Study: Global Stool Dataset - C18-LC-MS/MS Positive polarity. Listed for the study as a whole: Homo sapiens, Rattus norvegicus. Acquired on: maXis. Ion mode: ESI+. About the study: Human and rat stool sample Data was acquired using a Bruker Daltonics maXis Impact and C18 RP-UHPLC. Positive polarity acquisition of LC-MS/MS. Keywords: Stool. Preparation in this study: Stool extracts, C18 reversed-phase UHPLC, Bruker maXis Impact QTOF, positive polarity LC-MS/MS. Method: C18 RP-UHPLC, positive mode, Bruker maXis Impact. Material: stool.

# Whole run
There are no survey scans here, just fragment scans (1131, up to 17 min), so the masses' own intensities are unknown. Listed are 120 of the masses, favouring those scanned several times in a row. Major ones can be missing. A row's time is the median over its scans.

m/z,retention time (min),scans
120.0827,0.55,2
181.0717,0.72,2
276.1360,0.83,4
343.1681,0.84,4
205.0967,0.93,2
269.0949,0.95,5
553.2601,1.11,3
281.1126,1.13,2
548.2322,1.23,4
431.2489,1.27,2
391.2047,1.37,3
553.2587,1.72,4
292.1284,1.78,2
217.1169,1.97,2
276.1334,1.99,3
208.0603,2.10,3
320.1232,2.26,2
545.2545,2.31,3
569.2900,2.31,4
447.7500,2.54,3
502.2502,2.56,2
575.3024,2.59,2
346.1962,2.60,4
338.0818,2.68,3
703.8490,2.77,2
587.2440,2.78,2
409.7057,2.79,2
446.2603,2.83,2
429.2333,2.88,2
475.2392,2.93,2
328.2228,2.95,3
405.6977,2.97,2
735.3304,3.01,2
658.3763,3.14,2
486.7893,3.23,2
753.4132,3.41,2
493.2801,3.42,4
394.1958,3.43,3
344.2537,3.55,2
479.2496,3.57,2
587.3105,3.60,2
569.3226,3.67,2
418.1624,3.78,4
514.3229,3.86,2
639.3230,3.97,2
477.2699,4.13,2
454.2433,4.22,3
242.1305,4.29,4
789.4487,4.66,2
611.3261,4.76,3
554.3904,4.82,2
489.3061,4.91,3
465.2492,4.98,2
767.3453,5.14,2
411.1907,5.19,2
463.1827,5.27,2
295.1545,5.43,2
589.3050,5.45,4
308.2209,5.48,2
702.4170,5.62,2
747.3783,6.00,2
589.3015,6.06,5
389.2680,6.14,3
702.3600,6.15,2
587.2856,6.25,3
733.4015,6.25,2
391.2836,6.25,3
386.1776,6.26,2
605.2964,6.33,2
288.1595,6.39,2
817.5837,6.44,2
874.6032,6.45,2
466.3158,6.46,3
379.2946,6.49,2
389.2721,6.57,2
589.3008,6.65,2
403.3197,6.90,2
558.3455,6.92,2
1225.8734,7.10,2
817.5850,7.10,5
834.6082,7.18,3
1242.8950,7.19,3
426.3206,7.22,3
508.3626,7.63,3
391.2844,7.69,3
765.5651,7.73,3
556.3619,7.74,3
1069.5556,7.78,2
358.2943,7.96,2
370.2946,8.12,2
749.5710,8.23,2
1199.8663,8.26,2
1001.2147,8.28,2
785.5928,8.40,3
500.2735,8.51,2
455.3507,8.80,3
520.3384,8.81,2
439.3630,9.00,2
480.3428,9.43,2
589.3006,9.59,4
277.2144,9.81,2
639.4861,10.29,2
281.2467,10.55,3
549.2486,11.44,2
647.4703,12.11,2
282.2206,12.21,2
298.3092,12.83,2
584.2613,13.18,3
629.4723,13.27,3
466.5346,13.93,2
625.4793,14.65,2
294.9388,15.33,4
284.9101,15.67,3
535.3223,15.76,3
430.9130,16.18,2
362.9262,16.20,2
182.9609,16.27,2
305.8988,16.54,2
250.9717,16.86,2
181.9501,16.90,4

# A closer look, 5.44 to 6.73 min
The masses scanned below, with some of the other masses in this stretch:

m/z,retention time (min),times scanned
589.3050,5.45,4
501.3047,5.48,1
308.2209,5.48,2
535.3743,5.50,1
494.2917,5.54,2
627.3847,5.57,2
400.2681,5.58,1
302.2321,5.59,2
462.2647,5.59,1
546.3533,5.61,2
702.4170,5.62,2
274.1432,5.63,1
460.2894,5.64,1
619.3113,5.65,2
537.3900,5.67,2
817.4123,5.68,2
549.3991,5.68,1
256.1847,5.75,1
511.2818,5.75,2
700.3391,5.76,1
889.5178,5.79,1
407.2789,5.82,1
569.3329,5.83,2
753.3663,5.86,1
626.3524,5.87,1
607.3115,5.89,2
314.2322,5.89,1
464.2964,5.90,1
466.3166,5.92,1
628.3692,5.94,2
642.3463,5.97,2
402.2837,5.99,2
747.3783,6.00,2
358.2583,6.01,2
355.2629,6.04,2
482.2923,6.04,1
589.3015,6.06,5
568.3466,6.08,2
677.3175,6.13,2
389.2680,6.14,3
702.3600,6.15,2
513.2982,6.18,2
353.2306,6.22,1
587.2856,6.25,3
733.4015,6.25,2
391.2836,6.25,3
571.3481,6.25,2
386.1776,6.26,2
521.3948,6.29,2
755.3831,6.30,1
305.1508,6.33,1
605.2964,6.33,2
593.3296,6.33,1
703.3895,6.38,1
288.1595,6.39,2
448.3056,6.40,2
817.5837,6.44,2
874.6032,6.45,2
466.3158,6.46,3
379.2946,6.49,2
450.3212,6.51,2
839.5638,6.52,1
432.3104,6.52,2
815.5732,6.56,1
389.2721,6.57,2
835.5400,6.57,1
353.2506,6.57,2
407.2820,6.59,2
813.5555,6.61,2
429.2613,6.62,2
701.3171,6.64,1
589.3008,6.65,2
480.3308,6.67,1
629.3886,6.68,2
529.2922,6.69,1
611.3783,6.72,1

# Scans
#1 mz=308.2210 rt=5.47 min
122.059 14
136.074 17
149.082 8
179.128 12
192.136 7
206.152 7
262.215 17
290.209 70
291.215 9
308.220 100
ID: Tentative composition C18H30NO3+. (p = 0.86).
Peak formulas, by exact mass:
- 122.059: C7H8NO+
- 149.082: C9H11NO+•
- 206.152: C13H20NO+
- 262.215: C17H28NO+ (loss of CH2O2)
- 290.209: C18H28NO2+ (loss of H2O)
- 308.220: precursor
Chance of each structure for C18H29NO3 [M+H]+:
- 1-hydroxy-12-(5-hydroxy-6-methylpyridin-2-yl)dodecan-6-one, Cc1nc(CCCCCCC(=O)CCCCCO)ccc1O: 0.09
- O=C(O)CC1(CN2CC3(CCCCC3)CC2=O)CCCCC1: 0.05
- CC(=O)CCCCCCCCCCc1c(O)ccc(C)[n+]1[O-]: 0.04
- other: 0.82

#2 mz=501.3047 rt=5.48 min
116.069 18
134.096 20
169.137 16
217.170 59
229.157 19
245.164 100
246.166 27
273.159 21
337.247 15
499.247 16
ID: Low-mass fragments fit 134.096 C9H12N+. No formula scored well. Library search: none.

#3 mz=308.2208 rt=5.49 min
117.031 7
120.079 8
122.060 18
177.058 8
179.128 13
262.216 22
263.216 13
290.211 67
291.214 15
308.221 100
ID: Ion C18H30NO3+, likely [M+H]+ of C18H29NO3; structure open. (p = 0.80).
Peak formulas, by exact mass:
- 122.060: C7H8NO+
- 262.216: C17H28NO+ (loss of CH2O2)
- 290.211: C18H28NO2+ (loss of H2O)
- 308.221: precursor
Chance of each structure for C18H29NO3 [M+H]+:
- O=C(O)CC1(CN2CC3(CCCCC3)CC2=O)CCCCC1: 0.37
- other: 0.63

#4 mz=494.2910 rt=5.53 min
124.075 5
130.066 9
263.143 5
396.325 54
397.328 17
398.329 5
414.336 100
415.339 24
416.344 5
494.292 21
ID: Ion C27H44NO5S+, likely [M+H]+ of C27H43NO5S; structure open. This scan alone may not settle the call. (p = 0.76).
Peak formulas, by exact mass:
- 124.075: C7H10NO+
- 263.143: C19H19O+
- 396.325: C27H42NO+ (loss of H2O4S)
- 414.336: C27H44NO2+ (loss of SO3)
- 494.292: precursor

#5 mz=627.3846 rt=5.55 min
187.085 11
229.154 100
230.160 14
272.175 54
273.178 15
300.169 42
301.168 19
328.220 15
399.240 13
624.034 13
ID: Ion C33H51N6O6+, likely [M+H]+ of C33H50N6O6; structure open. (p = 0.91). Class: Polypeptides. This scan alone may not settle the call.
Peak formulas, by exact mass:
- 187.085: C11H11N2O+
- 229.154: C11H21N2O3+
- 272.175: C16H22N3O+
- 300.169: C17H22N3O2+
- 301.168: C21H21N2+
- 399.240: C22H31N4O3+

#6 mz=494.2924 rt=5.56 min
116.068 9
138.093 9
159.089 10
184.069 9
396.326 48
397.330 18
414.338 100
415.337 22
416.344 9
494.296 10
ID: Tentative composition C27H44NO5S+. (p = 0.57).
Peak formulas, by exact mass:
- 396.326: C27H42NO+ (loss of H2O4S)
- 414.338: C27H44NO2+ (loss of SO3)
- 494.296: precursor

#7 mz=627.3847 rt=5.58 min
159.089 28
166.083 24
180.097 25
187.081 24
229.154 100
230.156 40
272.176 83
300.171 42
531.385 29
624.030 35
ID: Ion C33H51N6O6+, likely [M+H]+ of C33H50N6O6; structure open. (p = 0.88). Class: Polypeptides. This scan alone may not settle the call.
Peak formulas, by exact mass:
- 180.097: C5H14N3O4+
- 229.154: C11H21N2O3+
- 272.176: C16H22N3O+
- 531.385: C30H51N4O4+ (loss of C3N2O2)

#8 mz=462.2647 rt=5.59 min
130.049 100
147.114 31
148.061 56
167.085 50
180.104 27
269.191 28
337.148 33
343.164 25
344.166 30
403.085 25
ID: No formula scored well. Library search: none.

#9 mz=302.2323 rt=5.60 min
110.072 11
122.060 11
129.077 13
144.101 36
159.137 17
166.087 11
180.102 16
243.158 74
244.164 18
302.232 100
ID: A weak lead: CAR 9:0, C16H31NO4, [M+H]+. (p = 0.67).
Peak formulas, by exact mass:
- 122.060: C7H8NO+
- 144.101: C7H14NO2+
- 159.137: C9H19O2+
- 243.158: C13H23O4+ (loss of C3H9N)
- 302.232: precursor

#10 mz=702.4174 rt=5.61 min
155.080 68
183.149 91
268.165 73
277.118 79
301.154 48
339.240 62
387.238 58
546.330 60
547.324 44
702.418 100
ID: No formula scored well. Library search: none.

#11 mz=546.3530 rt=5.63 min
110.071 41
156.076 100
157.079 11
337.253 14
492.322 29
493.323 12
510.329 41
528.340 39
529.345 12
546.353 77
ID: His-CA, C30H47N3O6, [M+H]+, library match (level 2). SMILES C1(O)CC2CC(O)CCC2(C)C2CC(O)C3(C)C(C(C)CCC(=O)NC(Cc4c[nH]cn4)C(=O)O)CCC3C12.
Peak formulas, by exact mass:
- 110.071: C5H8N3+ histidine immonium
- 156.076: C6H10N3O2+ (piece *NC(Cc1c[nH]cn1)C(=O)O)
- 337.253: C24H33O+
- 492.322: C30H42N3O3+ (loss of 3 H2O)
- 510.329: C30H44N3O4+ (loss of 2 H2O)
- 528.340: C30H46N3O5+ (loss of H2O)
- 546.353: precursor

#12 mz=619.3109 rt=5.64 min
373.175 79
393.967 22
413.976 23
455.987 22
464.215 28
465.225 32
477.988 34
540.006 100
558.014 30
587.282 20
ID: Ion C34H43N4O7+, likely [M+H]+ of C34H42N4O7; structure open. Much of the strong signal is not assigned to this ion.

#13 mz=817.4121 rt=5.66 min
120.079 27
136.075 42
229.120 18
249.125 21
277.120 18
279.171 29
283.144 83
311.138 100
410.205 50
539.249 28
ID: Tentative composition C43H57N6O10+. (p = 0.60).
Peak formulas, by exact mass:
- 136.075: C8H10NO+
- 229.120: C11H13N6+
- 283.144: C17H19N2O2+
- 311.138: C18H19N2O3+

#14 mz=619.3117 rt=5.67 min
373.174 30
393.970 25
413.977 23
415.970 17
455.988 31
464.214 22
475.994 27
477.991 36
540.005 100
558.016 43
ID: Ion C34H43N4O7+, likely [M+H]+ of C34H42N4O7; structure open. Much of the strong signal is not assigned to this ion.

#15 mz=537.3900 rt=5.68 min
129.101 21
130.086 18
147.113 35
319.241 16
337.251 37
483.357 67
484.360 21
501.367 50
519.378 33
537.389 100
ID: [M+H]+ of Lys-CA (C30H52N2O6); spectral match. CC(CCC(=O)NC(CCCCN)C(=O)O)C1CCC2C3C(O)CC4CC(O)CCC4(C)C3CC(O)C12C No standard was run, so an isomer is possible.
Peak formulas, by exact mass:
- 129.101: C6H13N2O+
- 130.086: C6H12NO2+ (piece *C(CCCCN)C(=O)O)
- 147.113: C6H15N2O2+ (piece *NC(CCCCN)C(=O)O)
- 483.357: C30H47N2O3+ (loss of 3 H2O)
- 501.367: C30H49N2O4+ (loss of 2 H2O)
- 519.378: C30H51N2O5+ (loss of H2O)
- 537.389: precursor

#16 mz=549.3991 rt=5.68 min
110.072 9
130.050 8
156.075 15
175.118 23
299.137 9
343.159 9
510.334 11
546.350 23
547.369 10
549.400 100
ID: Low-mass fragments fit 130.050 C5H8NO3+. No formula scored well. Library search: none.

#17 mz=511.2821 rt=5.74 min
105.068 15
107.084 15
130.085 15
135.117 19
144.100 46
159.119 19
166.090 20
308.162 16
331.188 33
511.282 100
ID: Ion C26H43N2O6S+, likely [M+H]+ of C26H42N2O6S; structure open. This scan alone may not settle the call. (p = 0.71).
Peak formulas, by exact mass:
- 107.084: C8H11+
- 130.085: C6H12NO2+
- 135.117: C10H15+
- 159.119: C9H19S+
- 331.188: C20H27O4+
- 511.282: precursor
Chance of each structure for C26H42N2O6S [M+H]+:
- Leukotriene d4 methyl ester, CCCCCC=CCC=CC=CC=CC(SCC(N)C(=O)NCC(=O)O)C(O)CCCC(=O)OC: 0.25
- other: 0.75

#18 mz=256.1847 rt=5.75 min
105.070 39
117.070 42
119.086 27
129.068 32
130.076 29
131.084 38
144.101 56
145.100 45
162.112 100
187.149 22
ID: No formula scored well. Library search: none.

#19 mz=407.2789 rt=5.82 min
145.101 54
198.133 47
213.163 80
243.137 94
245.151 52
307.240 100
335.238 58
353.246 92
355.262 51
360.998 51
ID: The ion is C24H39O5+. (p = 1.00). Class: Steroids and steroid derivatives.
Peak formulas, by exact mass:
- 145.101: C11H13+
- 213.163: C16H21+
- 245.151: C16H21O2+
- 307.240: C23H31+
- 335.238: C24H31O+
- 353.246: C24H33O2+ (loss of 3 H2O)
Chance of each structure for C24H38O5 [M+H]+:
- 3-alpha-7-beta-12-keto, CC(CCC(=O)O)C1CCC2C3C(O)CC4CC(O)CCC4(C)C3CC(=O)C12C: 0.07
- 3beta,7alpha,12alpha-Trihydroxychol-5-en-24-oic Acid, CC(CCC(=O)O)C1CCC2C3C(O)C=C4CC(O)CCC4(C)C3CC(O)C12C: 0.05
- CC(CCC(=O)O)C1CCC2C3C(=CC(O)C12C)C1(C)CCC(O)CC1CC3O: 0.03
- other: 0.85

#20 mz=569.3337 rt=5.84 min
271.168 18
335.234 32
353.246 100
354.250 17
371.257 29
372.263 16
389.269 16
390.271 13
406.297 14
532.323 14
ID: Ion C30H49O10+, likely [M+H]+ of C30H48O10; structure open. Much of the strong signal is not assigned to this ion.

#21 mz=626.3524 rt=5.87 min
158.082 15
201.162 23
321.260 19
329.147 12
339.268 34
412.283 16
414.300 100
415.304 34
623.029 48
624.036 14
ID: Tentatively Glycochenodeoxycholic acid 3-glucuronide, CC(CCC(=O)NCC(=O)O)C1CCC2C3C(O)CC4CC(OC5OC(C(=O)O)C(O)C(O)C5O)CCC4(C)C3CCC12C or a related isomer (C32H51NO11, [M+H]+). (p = 0.52). Class: Steroids and steroid derivatives.
Peak formulas, by exact mass:
- 158.082: C7H12NO3+
- 201.162: C15H21+
- 329.147: C15H23NO7+•
- 339.268: C24H35O+
- 412.283: C26H38NO3+
- 414.300: C26H40NO3+
Chance of each structure for C32H51NO11 [M+H]+:
- Glycochenodeoxycholic acid 3-glucuronide, CC(CCC(=O)NCC(=O)O)C1CCC2C3C(O)CC4CC(OC5OC(C(=O)O)C(O)C(O)C5O)CCC4(C)C3CCC12C: 0.28
- CC(CCC(=O)NCC(=O)O)C1CCC2C3CCC4CC(OC5OC(C(=O)O)C(O)C(O)C5O)CCC4(C)C3CC(O)C12C (in silico): 0.05
- other: 0.67

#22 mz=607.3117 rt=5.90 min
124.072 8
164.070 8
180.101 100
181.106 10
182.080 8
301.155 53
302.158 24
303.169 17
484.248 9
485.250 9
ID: Ion C33H43N4O7+, likely [M+H]+ of C33H42N4O7; structure open. (p = 0.71). Class: Tetrapyrroles and derivatives.
Peak formulas, by exact mass:
- 164.070: C9H10NO2+
- 180.101: C10H14NO2+
- 182.080: C9H12NO3+
- 301.155: C17H21N2O3+
- 303.169: C17H23N2O3+
- 484.248: C31H34NO4+

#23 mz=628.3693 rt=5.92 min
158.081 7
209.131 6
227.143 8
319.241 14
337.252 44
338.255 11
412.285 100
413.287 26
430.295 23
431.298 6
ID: Ion C32H54NO11+, likely [M+H]+ of C32H53NO11; structure open.

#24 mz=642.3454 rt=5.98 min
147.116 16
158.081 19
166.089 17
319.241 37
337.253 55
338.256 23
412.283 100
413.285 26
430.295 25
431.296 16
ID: Tentatively CC(CCC(=O)NCC(=O)O)C1CCC2C3C(O)CC4CC(OC5OC(C(=O)O)C(O)C(O)C5O)CCC4(C)C3CC(O)C12C or a related isomer (C32H51NO12, [M+H]+). (p = 0.50). Class: Steroids and steroid derivatives.
Peak formulas, by exact mass:
- 147.116: C11H15+
- 158.081: C7H12NO3+
- 319.241: C24H31+
- 337.253: C24H33O+
- 412.283: C26H38NO3+
- 430.295: C26H40NO4+
- 431.296: C30H39O2+
Chance of each structure for C32H51NO12 [M+H]+:
- CC(CCC(=O)NCC(=O)O)C1CCC2C3C(O)CC4CC(OC5OC(C(=O)O)C(O)C(O)C5O)CCC4(C)C3CC(O)C12C: 0.40
- CC(CCC(=O)NCC(=O)O)C1CCC2C3CCC4CC(OC5OC(C(=O)O)C(O)C(O)C5O)CC(O)C4(C)C3CC(O)C12C: 0.08
- other: 0.52

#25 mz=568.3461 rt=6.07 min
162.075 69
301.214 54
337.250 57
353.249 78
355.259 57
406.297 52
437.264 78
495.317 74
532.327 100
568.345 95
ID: No formula scored well. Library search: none.

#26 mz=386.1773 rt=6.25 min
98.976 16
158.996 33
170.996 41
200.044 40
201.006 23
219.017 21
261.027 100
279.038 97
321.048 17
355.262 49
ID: No formula scored well. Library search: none.

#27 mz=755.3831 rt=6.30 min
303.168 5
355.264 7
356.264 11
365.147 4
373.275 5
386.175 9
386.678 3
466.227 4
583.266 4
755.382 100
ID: Ion C36H60NaO15+, likely [M+Na]+ of C36H60O15; structure open. (p = 0.89). Class: Steroids and steroid derivatives. Another ion of the same compound would help confirm this.
Peak formulas, by exact mass:
- 355.264: C24H35O2+
- 373.275: C24H37O3+
- 755.382: precursor

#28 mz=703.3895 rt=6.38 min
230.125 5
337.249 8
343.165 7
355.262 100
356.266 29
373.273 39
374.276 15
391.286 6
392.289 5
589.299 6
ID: Ion C35H59O14+, likely [M+H]+ of C35H58O14; structure open. (p = 0.74). Class: Steroids and steroid derivatives.
Peak formulas, by exact mass:
- 355.262: C24H35O2+
- 373.273: C24H37O3+
- 589.299: C32H45O10+

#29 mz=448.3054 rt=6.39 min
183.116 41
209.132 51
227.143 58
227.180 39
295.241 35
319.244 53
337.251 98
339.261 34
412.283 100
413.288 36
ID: The ion is C26H42NO5+. (p = 1.00). Class: Steroids and steroid derivatives.
Peak formulas, by exact mass:
- 183.116: C14H15+
- 209.132: C16H17+
- 227.143: C16H19O+
- 227.180: C17H23+
- 295.241: C22H31+
- 337.251: C24H33O+
- 412.283: C26H38NO3+ (loss of 2 H2O)

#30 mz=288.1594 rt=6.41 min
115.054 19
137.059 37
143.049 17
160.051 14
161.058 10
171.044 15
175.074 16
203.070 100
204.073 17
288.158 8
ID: The ion is C17H22NO3+. (p = 1.00). Class: Phenols.
Peak formulas, by exact mass:
- 115.054: C9H7+
- 137.059: C8H9O2+
- 143.049: C10H7O+
- 160.051: C10H8O2+•
- 171.044: C11H7O2+
- 175.074: C11H11O2+
- 203.070: C12H11O3+ (loss of C5H11N)
- 288.158: precursor

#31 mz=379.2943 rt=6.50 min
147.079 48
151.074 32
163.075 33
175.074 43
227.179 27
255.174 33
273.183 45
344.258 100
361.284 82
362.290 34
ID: Tentative composition C22H39N2O3+. (p = 0.54).
Peak formulas, by exact mass:
- 147.079: C10H11O+
- 151.074: C9H11O2+
- 163.075: C10H11O2+
- 175.074: C11H11O2+
- 344.258: C22H34NO2+ (loss of H2O + NH3)
- 361.284: C22H37N2O2+ (loss of H2O)

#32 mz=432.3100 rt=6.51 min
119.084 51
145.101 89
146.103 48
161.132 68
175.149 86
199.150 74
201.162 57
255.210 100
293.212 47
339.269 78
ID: The ion is C26H42NO4+. (p = 0.99).
Peak formulas, by exact mass:
- 119.084: C9H11+
- 145.101: C11H13+
- 161.132: C12H17+
- 175.149: C13H19+
- 201.162: C15H21+
- 255.210: C19H27+
- 293.212: C18H29O3+
- 339.269: C24H35O+ (loss of C2H7NO3)

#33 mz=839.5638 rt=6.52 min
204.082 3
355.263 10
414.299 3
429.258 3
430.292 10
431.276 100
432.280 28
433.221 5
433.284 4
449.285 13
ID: The ion is C48H80NaO10+. (p = 1.00). Class: Steroids and steroid derivatives.
Peak formulas, by exact mass:
- 355.263: C24H35O2+

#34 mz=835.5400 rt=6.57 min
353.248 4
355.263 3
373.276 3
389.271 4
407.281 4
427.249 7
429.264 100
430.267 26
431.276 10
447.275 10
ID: The ion is C48H76NaO10+. (p = 0.97). Class: Steroids and steroid derivatives.
Peak formulas, by exact mass:
- 427.249: C26H35O5+
- 429.264: C26H37O5+
- 447.275: C26H39O6+

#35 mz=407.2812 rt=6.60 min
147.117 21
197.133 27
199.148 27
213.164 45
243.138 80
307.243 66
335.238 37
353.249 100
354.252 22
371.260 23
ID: C24H38O5, seen as [M+H]+. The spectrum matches 3-alpha-7-beta-12-keto, C(C)(CCC(=O)O)C1CCC2C3C(O)CC4CC(O)CCC4(C)C3CC(=O)C12C (MSI level 2). Class: Steroids and steroid derivatives.
Peak formulas, by exact mass:
- 147.117: C11H15+
- 197.133: C15H17+
- 199.148: C15H19+
- 213.164: C16H21+
- 307.243: C23H31+
- 335.238: C24H31O+
- 353.249: C24H33O2+ (loss of 3 H2O)

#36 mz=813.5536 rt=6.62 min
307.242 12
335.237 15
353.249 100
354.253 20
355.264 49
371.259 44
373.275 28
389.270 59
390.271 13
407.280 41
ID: Appears at about the same time as scan 35, and the two masses fit one molecule, C24H38O5, as [M+H]+ there and [2M+H]+ here. The ion is then C48H77O10+.
Peak formulas, by exact mass:
- 307.242: C23H31+
- 335.237: C24H31O+
- 353.249: C24H33O2+
- 355.264: C24H35O2+
- 371.259: C24H35O3+
- 373.275: C24H37O3+
- 389.270: C24H37O4+
- 407.280: C24H39O5+

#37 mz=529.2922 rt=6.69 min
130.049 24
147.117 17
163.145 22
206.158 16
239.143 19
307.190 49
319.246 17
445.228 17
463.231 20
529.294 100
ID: Low-mass fragments fit 147.117 C11H15+, 130.049 C5H8NO3+. No formula scored well. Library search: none.

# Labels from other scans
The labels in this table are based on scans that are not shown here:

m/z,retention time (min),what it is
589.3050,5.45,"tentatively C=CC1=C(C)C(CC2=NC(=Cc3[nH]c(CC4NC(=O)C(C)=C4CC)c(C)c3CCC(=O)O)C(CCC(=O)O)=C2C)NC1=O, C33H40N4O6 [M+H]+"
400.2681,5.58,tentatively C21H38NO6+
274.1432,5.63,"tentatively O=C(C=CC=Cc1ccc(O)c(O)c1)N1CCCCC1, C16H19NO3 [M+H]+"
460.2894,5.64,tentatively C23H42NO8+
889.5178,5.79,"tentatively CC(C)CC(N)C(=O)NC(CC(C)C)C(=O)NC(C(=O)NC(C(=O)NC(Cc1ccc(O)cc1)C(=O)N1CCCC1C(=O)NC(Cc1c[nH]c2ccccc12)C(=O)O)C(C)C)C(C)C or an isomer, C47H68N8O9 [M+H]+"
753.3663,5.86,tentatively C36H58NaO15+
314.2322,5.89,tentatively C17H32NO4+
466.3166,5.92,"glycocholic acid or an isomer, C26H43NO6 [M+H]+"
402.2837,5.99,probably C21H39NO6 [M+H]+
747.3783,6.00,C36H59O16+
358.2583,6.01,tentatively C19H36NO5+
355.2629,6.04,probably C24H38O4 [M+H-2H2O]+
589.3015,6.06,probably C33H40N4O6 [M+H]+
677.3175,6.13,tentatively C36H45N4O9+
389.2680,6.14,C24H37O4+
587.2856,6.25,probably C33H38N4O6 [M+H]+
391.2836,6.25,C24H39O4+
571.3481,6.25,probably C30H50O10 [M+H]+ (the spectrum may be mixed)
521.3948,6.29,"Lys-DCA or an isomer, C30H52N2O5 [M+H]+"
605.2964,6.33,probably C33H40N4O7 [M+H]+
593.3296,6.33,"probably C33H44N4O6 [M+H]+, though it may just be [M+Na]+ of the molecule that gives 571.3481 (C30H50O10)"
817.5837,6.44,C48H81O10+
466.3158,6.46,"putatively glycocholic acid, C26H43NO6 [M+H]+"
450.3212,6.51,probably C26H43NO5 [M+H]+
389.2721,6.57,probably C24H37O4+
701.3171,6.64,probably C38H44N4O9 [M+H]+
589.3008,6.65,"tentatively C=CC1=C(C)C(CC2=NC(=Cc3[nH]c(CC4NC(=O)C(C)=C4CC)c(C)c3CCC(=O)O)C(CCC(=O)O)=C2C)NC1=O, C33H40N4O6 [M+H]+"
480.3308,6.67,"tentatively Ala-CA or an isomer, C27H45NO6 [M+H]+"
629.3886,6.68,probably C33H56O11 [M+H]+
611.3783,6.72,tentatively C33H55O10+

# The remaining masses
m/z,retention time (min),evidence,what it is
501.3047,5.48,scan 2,unknown
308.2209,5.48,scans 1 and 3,probably C18H29NO3 [M+H]+
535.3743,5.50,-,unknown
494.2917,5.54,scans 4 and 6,probably C27H43NO5S [M+H]+
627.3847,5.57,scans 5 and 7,probably C33H50N6O6 [M+H]+
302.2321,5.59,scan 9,"tentatively CAR 9:0, C16H31NO4 [M+H]+"
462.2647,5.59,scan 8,unknown
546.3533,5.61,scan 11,"putatively His-CA, C30H47N3O6 [M+H]+"
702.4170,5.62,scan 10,unknown
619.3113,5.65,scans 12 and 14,probably C34H42N4O7 [M+H]+ (the spectrum may be mixed)
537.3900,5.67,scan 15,"putatively Lys-CA, C30H52N2O6 [M+H]+"
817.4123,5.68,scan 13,tentatively C43H57N6O10+
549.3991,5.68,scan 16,unknown
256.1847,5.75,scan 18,unknown
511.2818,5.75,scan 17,probably C26H42N2O6S [M+H]+
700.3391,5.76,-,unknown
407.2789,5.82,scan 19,C24H39O5+
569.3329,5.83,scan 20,probably C30H48O10 [M+H]+ (the spectrum may be mixed)
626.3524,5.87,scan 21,"tentatively Glycochenodeoxycholic acid 3-glucuronide or an isomer, C32H51NO11 [M+H]+"
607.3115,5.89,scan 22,probably C33H42N4O7 [M+H]+
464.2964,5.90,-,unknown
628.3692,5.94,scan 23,probably C32H53NO11 [M+H]+
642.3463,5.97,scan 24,"tentatively CC(CCC(=O)NCC(=O)O)C1CCC2C3C(O)CC4CC(OC5OC(C(=O)O)C(O)C(O)C5O)CCC4(C)C3CC(O)C12C or an isomer, C32H51NO12 [M+H]+"
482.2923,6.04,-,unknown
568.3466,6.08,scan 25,unknown
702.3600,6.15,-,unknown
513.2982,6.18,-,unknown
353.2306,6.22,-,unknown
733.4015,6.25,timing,probably [M+H]+ of the molecule that gives 755.3831 (C36H60O15)
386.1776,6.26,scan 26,unknown
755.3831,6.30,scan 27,probably C36H60O15 [M+Na]+
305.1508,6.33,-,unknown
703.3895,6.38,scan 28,probably C35H58O14 [M+H]+
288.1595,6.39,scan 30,C17H22NO3+
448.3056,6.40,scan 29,C26H42NO5+
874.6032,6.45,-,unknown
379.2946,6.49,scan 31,tentatively C22H39N2O3+
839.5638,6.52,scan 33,C48H80NaO10+
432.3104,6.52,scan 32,C26H42NO4+
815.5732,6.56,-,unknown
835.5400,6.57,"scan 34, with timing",probably [2M+Na]+ of the molecule that gives 407.2820 (putatively 3-alpha-7-beta-12-keto)
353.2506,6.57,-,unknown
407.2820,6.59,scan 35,"putatively 3-alpha-7-beta-12-keto, C24H38O5 [M+H]+"
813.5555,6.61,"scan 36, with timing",probably [2M+H]+ of the molecule that gives 407.2820 (putatively 3-alpha-7-beta-12-keto)
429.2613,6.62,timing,probably [M+Na]+ of the molecule that gives 407.2820 (putatively 3-alpha-7-beta-12-keto)
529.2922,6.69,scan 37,unknown

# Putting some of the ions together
- At 6.30 min, 2 masses probably come from one molecule, C36H60O15: 755.3831 [M+Na]+ and 733.4015 [M+H]+.
- At 6.59 min, 4 masses probably come from one molecule, putatively 3-alpha-7-beta-12-keto (C24H38O5): 407.2820 [M+H]+, 429.2613 [M+Na]+, 813.5555 [2M+H]+ and 835.5400 [2M+Na]+.